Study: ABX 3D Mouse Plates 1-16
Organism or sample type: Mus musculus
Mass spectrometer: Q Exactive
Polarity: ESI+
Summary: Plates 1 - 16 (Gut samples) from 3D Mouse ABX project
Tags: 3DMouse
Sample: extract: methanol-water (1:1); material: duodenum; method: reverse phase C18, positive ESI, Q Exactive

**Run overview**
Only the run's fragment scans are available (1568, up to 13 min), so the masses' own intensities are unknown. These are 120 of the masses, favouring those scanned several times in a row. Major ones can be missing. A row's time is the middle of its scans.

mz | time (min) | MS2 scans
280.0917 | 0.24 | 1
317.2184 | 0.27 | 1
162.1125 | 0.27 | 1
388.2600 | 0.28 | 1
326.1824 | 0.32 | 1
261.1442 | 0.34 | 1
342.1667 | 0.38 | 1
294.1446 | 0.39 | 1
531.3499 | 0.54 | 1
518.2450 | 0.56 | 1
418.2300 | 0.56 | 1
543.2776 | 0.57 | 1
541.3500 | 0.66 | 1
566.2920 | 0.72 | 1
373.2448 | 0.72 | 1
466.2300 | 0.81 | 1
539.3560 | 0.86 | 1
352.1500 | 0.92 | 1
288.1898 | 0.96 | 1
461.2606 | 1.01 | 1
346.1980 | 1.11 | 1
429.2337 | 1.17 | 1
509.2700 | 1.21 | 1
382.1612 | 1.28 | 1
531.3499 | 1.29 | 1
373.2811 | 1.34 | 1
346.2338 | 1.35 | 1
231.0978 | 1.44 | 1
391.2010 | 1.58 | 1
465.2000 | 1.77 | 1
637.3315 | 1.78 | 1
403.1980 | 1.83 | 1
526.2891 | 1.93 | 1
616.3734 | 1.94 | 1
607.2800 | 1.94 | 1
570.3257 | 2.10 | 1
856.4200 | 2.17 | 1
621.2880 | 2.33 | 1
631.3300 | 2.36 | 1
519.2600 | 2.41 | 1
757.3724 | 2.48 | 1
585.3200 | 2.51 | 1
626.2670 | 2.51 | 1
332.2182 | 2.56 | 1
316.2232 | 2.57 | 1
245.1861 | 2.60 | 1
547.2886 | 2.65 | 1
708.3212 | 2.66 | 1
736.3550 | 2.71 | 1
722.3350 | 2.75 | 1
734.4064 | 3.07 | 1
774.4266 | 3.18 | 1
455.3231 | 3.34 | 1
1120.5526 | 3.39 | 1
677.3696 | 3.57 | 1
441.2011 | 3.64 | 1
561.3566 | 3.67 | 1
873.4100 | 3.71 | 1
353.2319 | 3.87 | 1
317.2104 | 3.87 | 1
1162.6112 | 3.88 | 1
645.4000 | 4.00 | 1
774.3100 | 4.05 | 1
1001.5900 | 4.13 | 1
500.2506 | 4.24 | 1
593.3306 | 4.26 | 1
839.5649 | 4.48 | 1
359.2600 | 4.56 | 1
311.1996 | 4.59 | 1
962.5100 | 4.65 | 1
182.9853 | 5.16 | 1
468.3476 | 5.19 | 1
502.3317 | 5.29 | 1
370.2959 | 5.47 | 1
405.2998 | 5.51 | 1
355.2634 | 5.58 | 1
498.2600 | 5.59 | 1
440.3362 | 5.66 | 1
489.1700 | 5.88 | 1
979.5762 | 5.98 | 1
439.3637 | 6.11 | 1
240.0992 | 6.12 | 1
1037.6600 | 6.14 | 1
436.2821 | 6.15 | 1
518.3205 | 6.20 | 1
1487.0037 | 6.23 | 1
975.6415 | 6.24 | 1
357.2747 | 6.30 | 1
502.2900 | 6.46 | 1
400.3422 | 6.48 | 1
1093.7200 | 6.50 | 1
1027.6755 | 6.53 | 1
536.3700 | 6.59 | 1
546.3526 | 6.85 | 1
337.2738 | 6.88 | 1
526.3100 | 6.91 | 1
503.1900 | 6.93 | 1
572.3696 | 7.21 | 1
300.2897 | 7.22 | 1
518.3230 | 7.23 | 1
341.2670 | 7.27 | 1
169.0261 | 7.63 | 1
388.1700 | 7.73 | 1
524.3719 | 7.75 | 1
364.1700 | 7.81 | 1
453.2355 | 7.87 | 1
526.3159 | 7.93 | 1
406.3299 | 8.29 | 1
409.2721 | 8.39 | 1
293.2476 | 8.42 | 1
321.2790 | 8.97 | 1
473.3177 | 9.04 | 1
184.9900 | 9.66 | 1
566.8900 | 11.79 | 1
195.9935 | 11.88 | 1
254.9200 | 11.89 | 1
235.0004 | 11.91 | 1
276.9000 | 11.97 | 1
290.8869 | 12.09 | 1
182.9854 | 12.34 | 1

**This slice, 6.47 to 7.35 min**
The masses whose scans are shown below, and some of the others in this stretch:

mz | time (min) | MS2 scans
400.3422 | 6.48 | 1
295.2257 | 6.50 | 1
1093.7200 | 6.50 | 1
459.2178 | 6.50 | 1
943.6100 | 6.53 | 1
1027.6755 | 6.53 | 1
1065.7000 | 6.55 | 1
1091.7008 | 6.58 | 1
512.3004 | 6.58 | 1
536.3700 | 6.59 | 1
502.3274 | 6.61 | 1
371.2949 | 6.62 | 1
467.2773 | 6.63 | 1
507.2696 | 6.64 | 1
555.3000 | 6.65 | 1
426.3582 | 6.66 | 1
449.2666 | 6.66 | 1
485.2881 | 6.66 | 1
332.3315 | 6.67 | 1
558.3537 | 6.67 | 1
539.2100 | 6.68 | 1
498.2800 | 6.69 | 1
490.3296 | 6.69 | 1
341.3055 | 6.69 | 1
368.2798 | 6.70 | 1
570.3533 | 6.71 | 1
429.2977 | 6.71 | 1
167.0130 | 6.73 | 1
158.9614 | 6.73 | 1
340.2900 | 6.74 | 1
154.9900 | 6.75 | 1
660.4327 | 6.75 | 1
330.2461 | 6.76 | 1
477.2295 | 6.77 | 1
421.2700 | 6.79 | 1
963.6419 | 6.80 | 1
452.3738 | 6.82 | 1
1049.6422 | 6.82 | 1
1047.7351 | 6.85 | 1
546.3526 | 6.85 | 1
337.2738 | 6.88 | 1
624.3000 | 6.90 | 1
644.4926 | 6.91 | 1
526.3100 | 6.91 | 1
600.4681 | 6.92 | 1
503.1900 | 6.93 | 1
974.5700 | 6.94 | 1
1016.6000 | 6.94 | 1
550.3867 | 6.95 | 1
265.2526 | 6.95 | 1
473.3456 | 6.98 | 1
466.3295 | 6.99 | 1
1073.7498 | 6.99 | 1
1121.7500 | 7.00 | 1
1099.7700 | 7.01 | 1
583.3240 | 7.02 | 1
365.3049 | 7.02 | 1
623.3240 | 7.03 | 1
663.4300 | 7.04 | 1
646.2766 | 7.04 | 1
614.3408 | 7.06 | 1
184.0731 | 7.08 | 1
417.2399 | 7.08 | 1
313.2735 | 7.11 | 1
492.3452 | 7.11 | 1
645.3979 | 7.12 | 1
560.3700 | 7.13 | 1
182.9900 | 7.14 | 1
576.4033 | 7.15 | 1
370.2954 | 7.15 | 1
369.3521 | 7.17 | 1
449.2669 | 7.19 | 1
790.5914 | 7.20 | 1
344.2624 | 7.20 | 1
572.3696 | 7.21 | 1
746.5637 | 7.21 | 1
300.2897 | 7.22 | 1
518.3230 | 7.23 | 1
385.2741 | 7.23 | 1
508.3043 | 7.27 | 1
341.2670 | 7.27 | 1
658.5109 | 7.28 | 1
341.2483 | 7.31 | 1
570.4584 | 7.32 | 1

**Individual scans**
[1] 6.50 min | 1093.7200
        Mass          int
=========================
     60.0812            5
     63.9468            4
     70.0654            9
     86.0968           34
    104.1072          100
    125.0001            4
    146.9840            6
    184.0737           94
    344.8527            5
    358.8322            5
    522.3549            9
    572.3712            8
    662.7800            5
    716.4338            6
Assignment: Probably LPC 19:1, C27H54NO7P, as [2M+Na]+. Another ion of the same compound would help confirm this. Confidence 0.88.
Peak assignments: 60.0812 C3H10N+; 70.0654 C4H8N+; 86.0968 C5H12N+; 104.1072 C5H14NO+

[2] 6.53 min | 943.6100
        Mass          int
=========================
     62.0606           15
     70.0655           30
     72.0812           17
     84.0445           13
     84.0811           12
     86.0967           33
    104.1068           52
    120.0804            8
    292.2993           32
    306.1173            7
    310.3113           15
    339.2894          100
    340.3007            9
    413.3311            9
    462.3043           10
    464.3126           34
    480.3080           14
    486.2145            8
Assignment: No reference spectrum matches. No confident formula. Low-mass fragments fit 120.0804 C8H10N+, 104.1068 C5H14NO+, 86.0967 C5H12N+, 84.0811 C5H10N+, 84.0445 C4H6NO+, 72.0812 C4H10N+, 70.0655 C4H8N+, 62.0606 C2H8NO+.

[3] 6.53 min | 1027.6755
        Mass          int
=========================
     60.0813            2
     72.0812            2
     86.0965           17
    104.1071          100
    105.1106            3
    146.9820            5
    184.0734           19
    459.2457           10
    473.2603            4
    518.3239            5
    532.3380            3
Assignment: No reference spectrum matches. No confident formula. Low-mass fragments fit 104.1071 C5H14NO+, 86.0965 C5H12N+.

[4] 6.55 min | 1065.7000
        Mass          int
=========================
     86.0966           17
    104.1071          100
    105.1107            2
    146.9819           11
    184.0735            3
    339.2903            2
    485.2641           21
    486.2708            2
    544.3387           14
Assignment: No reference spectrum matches. No confident formula. Low-mass fragments fit 104.1071 C5H14NO+, 86.0966 C5H12N+.

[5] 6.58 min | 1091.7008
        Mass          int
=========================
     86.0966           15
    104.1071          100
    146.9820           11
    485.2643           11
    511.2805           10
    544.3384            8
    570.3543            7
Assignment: Tentatively the lipid LPC 20:3 (C28H52NO7P, [2M+H]+). Another ion of the same compound would help confirm this. Confidence 0.66.
Peak assignments: 86.0966 C5H12N+; 104.1071 C5H14NO+

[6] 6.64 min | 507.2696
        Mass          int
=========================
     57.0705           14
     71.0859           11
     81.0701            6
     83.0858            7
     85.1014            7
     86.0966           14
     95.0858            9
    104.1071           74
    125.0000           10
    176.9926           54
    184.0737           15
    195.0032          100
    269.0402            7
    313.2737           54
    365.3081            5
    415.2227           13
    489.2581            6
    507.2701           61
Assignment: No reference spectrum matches. No confident formula. Low-mass fragments fit 104.1071 C5H14NO+, 95.0858 C7H11+, 86.0966 C5H12N+, 85.1014 C6H13+, 83.0858 C6H11+, 81.0701 C6H9+, 71.0859 C5H11+, 57.0705 C4H9+.

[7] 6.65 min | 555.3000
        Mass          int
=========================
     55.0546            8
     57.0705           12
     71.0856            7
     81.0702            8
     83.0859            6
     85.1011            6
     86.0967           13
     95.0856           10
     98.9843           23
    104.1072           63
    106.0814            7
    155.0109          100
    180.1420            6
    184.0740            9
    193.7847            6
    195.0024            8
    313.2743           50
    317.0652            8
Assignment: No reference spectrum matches. Formula candidates: C24H44N4NaO9+, score 0.09. Low-mass fragments fit 104.1072 C5H14NO+, 95.0856 C7H11+, 86.0967 C5H12N+, 85.1011 C6H13+, 83.0859 C6H11+, 81.0702 C6H9+, 71.0856 C5H11+, 57.0705 C4H9+, 55.0546 C4H7+.

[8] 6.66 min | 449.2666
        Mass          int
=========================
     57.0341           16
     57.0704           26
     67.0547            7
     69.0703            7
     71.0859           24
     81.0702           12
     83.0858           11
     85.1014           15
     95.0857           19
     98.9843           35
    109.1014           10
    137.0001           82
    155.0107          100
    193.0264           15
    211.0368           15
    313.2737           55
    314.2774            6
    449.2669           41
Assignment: Likely formula C22H41O7P ([M+H]+, ion C22H42O7P+). Another ion of the same compound would help confirm this. Confidence 0.78.
Peak assignments: 57.0341 C3H5O+; 57.0704 C4H9+; 67.0547 C5H7+; 69.0703 C5H9+; 71.0859 C5H11+; 81.0702 C6H9+; 83.0858 C6H11+; 85.1014 C6H13+; 95.0857 C7H11+; 98.9843 H4O4P+; 109.1014 C8H13+; 137.0001 C3H6O4P+; 155.0107 C3H8O5P+; 193.0264 C6H10O5P+; 211.0368 C6H12O6P+; 313.2737 C19H37O3+; 449.2669 C22H42O7P+ precursor

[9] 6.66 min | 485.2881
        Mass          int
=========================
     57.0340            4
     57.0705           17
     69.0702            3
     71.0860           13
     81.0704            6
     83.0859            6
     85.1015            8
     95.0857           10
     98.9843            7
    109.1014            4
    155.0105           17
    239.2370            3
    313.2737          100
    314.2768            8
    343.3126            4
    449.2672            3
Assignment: [M+H]+ of C22H45O9P. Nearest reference: LPG 16:0; the fit is partial. Branching and the place of the chain on the backbone are not determined. (lysophosphatidylglycerol).
Peak assignments: 109.1014 C8H13+; 155.0105 C3H8O5P+; 239.2370 C16H31O+; 313.2737 C19H37O3+; 449.2672 C22H42O7P+

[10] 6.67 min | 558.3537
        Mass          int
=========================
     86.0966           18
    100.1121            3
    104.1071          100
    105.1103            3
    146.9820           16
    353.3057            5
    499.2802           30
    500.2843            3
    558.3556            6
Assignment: Tentatively the lipid LPC 19:1 (C27H54NO7P, [M+Na]+). Confidence 0.50.
Peak assignments: 86.0966 C5H12N+; 104.1071 C5H14NO+; 146.9820 C2H5NaO4P+; 353.3057 C22H41O3+; 499.2802 C24H45NaO7P+; 558.3556 C27H54NNaO7P+ precursor

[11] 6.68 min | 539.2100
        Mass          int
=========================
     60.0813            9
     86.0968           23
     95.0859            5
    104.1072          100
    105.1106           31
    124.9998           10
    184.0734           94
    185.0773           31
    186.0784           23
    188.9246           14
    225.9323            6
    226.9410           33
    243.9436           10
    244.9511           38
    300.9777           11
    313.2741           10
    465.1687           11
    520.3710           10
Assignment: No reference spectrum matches. No confident formula. Low-mass fragments fit 104.1072 C5H14NO+, 86.0968 C5H12N+, 60.0813 C3H10N+.

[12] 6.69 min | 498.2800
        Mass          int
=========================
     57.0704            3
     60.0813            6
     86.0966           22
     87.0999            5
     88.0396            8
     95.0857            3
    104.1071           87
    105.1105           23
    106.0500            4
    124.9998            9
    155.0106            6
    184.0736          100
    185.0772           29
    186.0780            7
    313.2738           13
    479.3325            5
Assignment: Tentatively the lipid LPS 16:0 (C22H44NO9P, [M+H]+). A better scan would help confirm this. Confidence 0.57.
Peak assignments: 60.0813 C3H10N+; 86.0966 C5H12N+; 88.0396 C3H6NO2+; 104.1071 C5H14NO+; 106.0500 C3H8NO3+; 124.9998 C2H6O4P+; 155.0106 C3H8O5P+; 184.0736 C5H15NO4P+; 313.2738 C19H37O3+

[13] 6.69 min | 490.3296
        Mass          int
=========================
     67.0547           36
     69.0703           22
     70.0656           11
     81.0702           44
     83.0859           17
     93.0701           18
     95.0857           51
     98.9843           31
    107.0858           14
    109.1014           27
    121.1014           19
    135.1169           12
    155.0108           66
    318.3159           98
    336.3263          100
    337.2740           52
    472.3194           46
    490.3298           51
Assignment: Probably LPE O-20:3, C25H48NO6P, as [M+H]+. Confidence 0.89.
Peak assignments: 67.0547 C5H7+; 69.0703 C5H9+; 70.0656 C4H8N+; 81.0702 C6H9+; 83.0859 C6H11+; 93.0701 C7H9+; 95.0857 C7H11+; 98.9843 H4O4P+; 107.0858 C8H11+; 109.1014 C8H13+; 121.1014 C9H13+; 135.1169 C10H15+; 155.0108 C3H8O5P+; 318.3159 C22H40N+; 336.3263 C22H42NO+; 337.2740 C21H37O3+; 472.3194 C25H47NO5P+; 490.3298 C25H49NO6P+ precursor

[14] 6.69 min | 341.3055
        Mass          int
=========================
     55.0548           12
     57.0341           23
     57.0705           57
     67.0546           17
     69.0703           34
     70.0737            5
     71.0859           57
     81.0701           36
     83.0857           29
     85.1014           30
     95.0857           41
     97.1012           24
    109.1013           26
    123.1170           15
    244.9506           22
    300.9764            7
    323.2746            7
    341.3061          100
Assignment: Probably MG 18:0, C21H42O4, as [M+H-H2O]+. Confidence 0.80.
Peak assignments: 55.0548 C4H7+; 57.0341 C3H5O+; 57.0705 C4H9+; 67.0546 C5H7+; 69.0703 C5H9+; 71.0859 C5H11+; 81.0701 C6H9+; 83.0857 C6H11+; 85.1014 C6H13+; 95.0857 C7H11+; 97.1012 C7H13+; 109.1013 C8H13+; 123.1170 C9H15+; 341.3061 C21H41O3+ precursor

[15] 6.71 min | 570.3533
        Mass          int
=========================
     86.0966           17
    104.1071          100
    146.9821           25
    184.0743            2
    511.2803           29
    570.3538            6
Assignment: Tentatively the lipid LPC 20:2 (C28H54NO7P, [M+Na]+). Confidence 0.54.
Peak assignments: 86.0966 C5H12N+; 104.1071 C5H14NO+; 146.9821 C2H5NaO4P+; 511.2803 C25H45NaO7P+; 570.3538 C28H54NNaO7P+ precursor

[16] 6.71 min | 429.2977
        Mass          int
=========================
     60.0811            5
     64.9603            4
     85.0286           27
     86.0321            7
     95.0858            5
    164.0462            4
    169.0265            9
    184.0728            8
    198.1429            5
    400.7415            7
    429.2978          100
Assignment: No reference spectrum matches. No confident formula. Low-mass fragments fit 95.0858 C7H11+, 85.0286 C4H5O2+, 60.0811 C3H10N+.

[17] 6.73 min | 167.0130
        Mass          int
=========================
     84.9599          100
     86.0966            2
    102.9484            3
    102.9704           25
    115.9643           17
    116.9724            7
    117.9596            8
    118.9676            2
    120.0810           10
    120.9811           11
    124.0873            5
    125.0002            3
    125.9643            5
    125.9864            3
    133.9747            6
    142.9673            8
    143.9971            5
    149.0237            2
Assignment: Likely inorganic or metal-containing ion. Confidence 0.80.

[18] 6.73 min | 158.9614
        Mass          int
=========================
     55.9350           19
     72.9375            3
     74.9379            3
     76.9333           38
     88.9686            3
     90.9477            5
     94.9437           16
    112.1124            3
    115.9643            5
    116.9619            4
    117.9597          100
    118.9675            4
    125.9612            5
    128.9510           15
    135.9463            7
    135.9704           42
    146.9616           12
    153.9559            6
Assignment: Likely salt cluster ion. Confidence 0.80.

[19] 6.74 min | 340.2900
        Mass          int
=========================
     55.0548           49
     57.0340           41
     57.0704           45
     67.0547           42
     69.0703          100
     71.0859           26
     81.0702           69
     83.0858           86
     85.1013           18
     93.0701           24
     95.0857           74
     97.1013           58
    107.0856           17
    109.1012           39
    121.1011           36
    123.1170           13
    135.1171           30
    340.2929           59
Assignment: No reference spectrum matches. No confident formula. Low-mass fragments fit 135.1171 C10H15+, 123.1170 C9H15+, 121.1011 C9H13+, 109.1012 C8H13+, 107.0856 C8H11+, 97.1013 C7H13+, 95.0857 C7H11+, 93.0701 C7H9+, 85.1013 C6H13+, 83.0858 C6H11+, 81.0702 C6H9+, 71.0859 C5H11+, 69.0703 C5H9+, 67.0547 C5H7+, 57.0704 C4H9+, 57.0340 C3H5O+, 55.0548 C4H7+.

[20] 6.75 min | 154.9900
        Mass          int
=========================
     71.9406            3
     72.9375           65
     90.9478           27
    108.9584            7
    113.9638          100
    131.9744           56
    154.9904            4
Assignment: Likely inorganic or metal-containing ion. Confidence 0.80.

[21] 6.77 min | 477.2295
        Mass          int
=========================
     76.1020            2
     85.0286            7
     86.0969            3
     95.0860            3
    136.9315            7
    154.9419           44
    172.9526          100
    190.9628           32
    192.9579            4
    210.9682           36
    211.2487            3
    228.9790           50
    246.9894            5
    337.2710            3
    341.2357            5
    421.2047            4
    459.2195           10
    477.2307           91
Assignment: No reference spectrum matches. No confident formula. Mass differences fit H2O to 459.2195. Low-mass fragments fit 85.0286 C4H5O2+.

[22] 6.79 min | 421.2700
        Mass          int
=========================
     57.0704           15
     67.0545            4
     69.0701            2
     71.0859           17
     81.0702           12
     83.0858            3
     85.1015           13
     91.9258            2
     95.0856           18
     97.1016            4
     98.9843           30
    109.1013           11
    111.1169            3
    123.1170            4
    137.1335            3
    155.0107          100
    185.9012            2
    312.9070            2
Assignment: Best ion formula, uncertain: C21H42O6P+. Confidence 0.74. Likely class: Glycerophospholipids.
Possible structures for C21H41O6P [M+H]+ (probability): 41% CPA(18:0/0:0), CCCCCCCCCCCCCCCCCC(=O)OCC1COP(=O)(O)O1; 59% something else
Peak assignments: 57.0704 C4H9+; 71.0859 C5H11+; 81.0702 C6H9+; 85.1015 C6H13+; 95.0856 C7H11+; 98.9843 H4O4P+; 109.1013 C8H13+; 155.0107 C3H8O5P+

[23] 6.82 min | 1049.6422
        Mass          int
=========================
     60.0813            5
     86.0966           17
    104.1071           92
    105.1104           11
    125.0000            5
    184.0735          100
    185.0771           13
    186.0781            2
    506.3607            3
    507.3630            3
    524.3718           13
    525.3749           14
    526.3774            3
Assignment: Best ion formula, uncertain: C49H99N2O17P2+. Confidence 0.54.
Peak assignments: 60.0813 C3H10N+; 86.0966 C5H12N+; 104.1071 C5H14NO+; 125.0000 C2H6O4P+; 184.0735 C5H15NO4P+

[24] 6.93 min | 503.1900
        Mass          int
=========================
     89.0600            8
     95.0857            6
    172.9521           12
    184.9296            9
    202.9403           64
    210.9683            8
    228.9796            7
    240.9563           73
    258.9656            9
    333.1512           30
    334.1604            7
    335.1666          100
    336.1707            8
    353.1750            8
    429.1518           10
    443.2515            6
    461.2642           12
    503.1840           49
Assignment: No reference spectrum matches. No confident formula. Low-mass fragments fit 95.0857 C7H11+, 89.0600 C4H9O2+.

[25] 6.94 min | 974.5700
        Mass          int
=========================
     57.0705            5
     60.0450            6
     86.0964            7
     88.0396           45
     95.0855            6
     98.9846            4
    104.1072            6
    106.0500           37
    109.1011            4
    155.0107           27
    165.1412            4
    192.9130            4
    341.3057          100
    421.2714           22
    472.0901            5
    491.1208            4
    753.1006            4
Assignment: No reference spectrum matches. No confident formula. Low-mass fragments fit 106.0500 C3H8NO3+, 104.1072 C5H14NO+, 95.0855 C7H11+, 88.0396 C3H6NO2+, 86.0964 C5H12N+, 60.0450 C2H6NO+.

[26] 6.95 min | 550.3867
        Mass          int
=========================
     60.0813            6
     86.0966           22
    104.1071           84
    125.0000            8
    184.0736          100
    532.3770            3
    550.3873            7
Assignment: LPC 20:1, C28H56NO7P, [M+H]+; lysophosphatidylcholine by its class-specific fragments.
Peak assignments: 60.0813 C3H10N+; 86.0966 C5H12N+; 104.1071 C5H14NO+; 125.0000 C2H6O4P+; 184.0736 C5H15NO4P+; 550.3873 C28H57NO7P+ precursor

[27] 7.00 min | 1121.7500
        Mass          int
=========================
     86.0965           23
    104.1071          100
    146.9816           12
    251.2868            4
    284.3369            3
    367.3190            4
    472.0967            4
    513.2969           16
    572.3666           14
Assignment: Probably LPC 20:1, C28H56NO7P, as [2M+Na]+. Another ion of the same compound would help confirm this. Confidence 0.89.
Peak assignments: 86.0965 C5H12N+; 104.1071 C5H14NO+; 146.9816 C2H5NaO4P+

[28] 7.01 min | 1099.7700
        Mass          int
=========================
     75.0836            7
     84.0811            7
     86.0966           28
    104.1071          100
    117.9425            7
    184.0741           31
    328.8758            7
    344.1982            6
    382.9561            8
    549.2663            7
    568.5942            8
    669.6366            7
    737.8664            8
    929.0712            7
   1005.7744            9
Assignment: Appears at about the same time as scan 26, and together they fit one molecule, C28H56NO7P, as [M+H]+ there and [2M+H]+ here. Probably LPC 20:1, C28H56NO7P, as [2M+H]+. Another ion of the same compound would help confirm this. Confidence 0.82.
Peak assignments: 84.0811 C5H10N+; 86.0966 C5H12N+; 104.1071 C5H14NO+; 184.0741 C5H15NO4P+; 344.1982 C17H31NO4P+

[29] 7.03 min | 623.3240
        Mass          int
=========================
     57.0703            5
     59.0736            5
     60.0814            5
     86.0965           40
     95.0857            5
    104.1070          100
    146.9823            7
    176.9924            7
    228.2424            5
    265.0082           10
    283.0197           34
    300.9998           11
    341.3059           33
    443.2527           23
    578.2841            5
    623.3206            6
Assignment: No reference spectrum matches. No confident formula. Low-mass fragments fit 104.1070 C5H14NO+, 95.0857 C7H11+, 86.0965 C5H12N+, 57.0703 C4H9+.

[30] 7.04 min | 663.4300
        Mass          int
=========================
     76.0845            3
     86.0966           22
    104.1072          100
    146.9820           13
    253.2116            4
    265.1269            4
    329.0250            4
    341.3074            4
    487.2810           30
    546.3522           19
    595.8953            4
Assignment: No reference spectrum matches. No confident formula. Low-mass fragments fit 104.1072 C5H14NO+, 86.0966 C5H12N+.

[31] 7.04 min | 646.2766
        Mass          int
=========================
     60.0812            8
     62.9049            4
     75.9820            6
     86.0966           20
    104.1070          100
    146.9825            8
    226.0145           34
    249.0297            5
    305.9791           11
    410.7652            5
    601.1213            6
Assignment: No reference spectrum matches. No confident formula. Low-mass fragments fit 104.1070 C5H14NO+, 86.0966 C5H12N+, 60.0812 C3H10N+.

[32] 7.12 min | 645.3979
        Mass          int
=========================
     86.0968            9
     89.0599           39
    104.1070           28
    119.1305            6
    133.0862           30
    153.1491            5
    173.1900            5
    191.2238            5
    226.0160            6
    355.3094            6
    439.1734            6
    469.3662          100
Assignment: Likely formula C35H58O9 ([M+Na]+, ion C35H58NaO9+). A better scan would help confirm this. Confidence 0.87.
Peak assignments: 173.1900 C11H25O+; 469.3662 C29H50NaO3+

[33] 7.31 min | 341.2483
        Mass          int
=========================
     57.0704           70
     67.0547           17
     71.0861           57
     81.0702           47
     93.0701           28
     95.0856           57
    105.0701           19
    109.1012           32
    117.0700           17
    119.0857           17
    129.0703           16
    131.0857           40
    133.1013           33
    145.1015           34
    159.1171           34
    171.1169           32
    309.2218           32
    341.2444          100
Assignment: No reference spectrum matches. Formula candidates: C23H33O2+, score 0.77. Under C23H33O2+: assigned product ions: 309.2218 C22H29O+, 171.1169 C13H15+, 159.1171 C12H15+, 145.1015 C11H13+, 133.1013 C10H13+, 131.0857 C10H11+, 129.0703 C10H9+, 119.0857 C9H11+, 117.0700 C9H9+, 109.1012 C8H13+, 105.0701 C8H9+, 95.0856 C7H11+, 93.0701 C7H9+, 81.0702 C6H9+, 71.0861 C5H11+, 67.0547 C5H7+, 57.0704 C4H9+. Mass differences fit CH4O to 309.2218.

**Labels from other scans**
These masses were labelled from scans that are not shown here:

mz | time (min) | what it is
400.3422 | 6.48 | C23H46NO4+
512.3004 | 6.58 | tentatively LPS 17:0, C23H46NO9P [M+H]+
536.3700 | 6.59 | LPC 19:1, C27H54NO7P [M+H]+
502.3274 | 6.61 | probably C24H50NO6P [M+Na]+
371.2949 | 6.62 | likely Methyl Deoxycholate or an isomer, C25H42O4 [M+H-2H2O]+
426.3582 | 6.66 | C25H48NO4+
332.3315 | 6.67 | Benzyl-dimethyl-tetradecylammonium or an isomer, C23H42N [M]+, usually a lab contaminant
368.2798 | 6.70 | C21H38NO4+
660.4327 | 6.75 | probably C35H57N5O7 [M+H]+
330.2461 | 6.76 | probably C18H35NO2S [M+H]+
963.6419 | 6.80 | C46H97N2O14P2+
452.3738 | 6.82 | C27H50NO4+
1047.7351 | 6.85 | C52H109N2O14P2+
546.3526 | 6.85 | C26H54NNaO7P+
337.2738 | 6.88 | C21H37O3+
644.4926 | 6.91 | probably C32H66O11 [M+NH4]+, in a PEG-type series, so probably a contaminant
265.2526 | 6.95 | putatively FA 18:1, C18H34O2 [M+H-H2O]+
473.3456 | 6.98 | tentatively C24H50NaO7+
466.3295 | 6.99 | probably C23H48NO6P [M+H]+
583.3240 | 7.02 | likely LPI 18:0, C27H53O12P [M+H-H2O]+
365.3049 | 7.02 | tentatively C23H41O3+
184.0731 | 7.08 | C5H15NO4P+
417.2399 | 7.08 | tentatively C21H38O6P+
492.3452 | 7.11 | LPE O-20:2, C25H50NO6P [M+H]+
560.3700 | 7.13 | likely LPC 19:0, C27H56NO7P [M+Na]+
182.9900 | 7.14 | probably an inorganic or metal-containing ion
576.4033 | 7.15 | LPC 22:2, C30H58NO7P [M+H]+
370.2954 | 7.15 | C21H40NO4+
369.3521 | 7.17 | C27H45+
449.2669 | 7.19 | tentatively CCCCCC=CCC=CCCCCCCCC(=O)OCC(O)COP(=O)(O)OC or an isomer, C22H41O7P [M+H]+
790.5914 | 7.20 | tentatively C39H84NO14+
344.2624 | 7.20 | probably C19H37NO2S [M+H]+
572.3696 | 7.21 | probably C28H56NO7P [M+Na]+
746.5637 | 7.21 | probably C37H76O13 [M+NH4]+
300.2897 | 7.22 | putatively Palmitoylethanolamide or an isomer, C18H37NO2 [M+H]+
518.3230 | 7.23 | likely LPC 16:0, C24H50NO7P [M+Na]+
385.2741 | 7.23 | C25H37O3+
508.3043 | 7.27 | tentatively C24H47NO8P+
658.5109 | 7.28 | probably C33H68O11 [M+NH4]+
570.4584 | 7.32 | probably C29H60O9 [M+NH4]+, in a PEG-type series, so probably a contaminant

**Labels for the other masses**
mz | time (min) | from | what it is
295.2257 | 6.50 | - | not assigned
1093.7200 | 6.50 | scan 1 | likely LPC 19:1, C27H54NO7P [2M+Na]+
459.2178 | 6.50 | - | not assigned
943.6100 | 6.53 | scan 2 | not assigned
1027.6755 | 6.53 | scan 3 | not assigned
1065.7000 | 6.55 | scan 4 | not assigned
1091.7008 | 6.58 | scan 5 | tentatively LPC 20:3, C28H52NO7P [2M+H]+
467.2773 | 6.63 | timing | probably [M+H-H2O]+ of the molecule that gives 485.2881 (tentatively LPG 16:0 or an isomer)
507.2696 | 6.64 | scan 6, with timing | probably [M+Na]+ of the molecule that gives 485.2881 (tentatively LPG 16:0 or an isomer)
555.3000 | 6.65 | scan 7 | not assigned
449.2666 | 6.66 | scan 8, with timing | probably [M+H-2H2O]+ of the molecule that gives 485.2881 (tentatively LPG 16:0 or an isomer)
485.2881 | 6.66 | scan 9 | tentatively LPG 16:0 or an isomer, C22H45O9P [M+H]+
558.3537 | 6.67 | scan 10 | tentatively LPC 19:1, C27H54NO7P [M+Na]+
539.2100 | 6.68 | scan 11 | not assigned
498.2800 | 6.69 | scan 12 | tentatively LPS 16:0, C22H44NO9P [M+H]+
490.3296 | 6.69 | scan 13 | likely LPE O-20:3, C25H48NO6P [M+H]+
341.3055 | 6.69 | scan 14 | likely MG 18:0, C21H42O4 [M+H-H2O]+
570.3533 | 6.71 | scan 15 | tentatively LPC 20:2, C28H54NO7P [M+Na]+
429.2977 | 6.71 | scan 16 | not assigned
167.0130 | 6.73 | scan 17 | probably an inorganic or metal-containing ion
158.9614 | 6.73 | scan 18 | probably a salt cluster ion
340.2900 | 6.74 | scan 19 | not assigned
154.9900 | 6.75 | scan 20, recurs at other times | probably an inorganic or metal-containing ion (perhaps background, or a peak's tail)
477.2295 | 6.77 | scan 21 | not assigned
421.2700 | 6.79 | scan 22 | tentatively C21H42O6P+
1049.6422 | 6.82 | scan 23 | tentatively C49H99N2O17P2+
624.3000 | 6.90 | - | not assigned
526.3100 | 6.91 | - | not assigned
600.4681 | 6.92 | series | probably an ethoxylated polymer, one of a series with steps of C2H4O
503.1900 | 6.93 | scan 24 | not assigned
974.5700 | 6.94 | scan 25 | not assigned
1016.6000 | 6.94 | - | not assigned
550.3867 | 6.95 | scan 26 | LPC 20:1, C28H56NO7P [M+H]+
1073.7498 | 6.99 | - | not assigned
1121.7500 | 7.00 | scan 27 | likely LPC 20:1, C28H56NO7P [2M+Na]+
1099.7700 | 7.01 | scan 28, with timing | probably [2M+H]+ of the molecule that gives 550.3867 (LPC 20:1)
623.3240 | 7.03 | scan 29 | not assigned
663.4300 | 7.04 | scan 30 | not assigned
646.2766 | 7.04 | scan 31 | not assigned
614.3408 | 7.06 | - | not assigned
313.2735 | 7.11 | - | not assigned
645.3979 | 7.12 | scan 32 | probably C35H58O9 [M+Na]+
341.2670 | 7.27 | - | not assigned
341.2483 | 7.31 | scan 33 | not assigned

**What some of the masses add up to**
- At 6.66 min, 4 masses probably come from one molecule, tentatively LPG 16:0 or an isomer (C22H45O9P): 485.2881 [M+H]+, 507.2696 [M+Na]+, 467.2773 [M+H-H2O]+ and 449.2666 [M+H-2H2O]+.
- At 6.95 min, 2 masses probably come from one molecule, LPC 20:1 (C28H56NO7P): 550.3867 [M+H]+ and 1099.7700 [2M+H]+.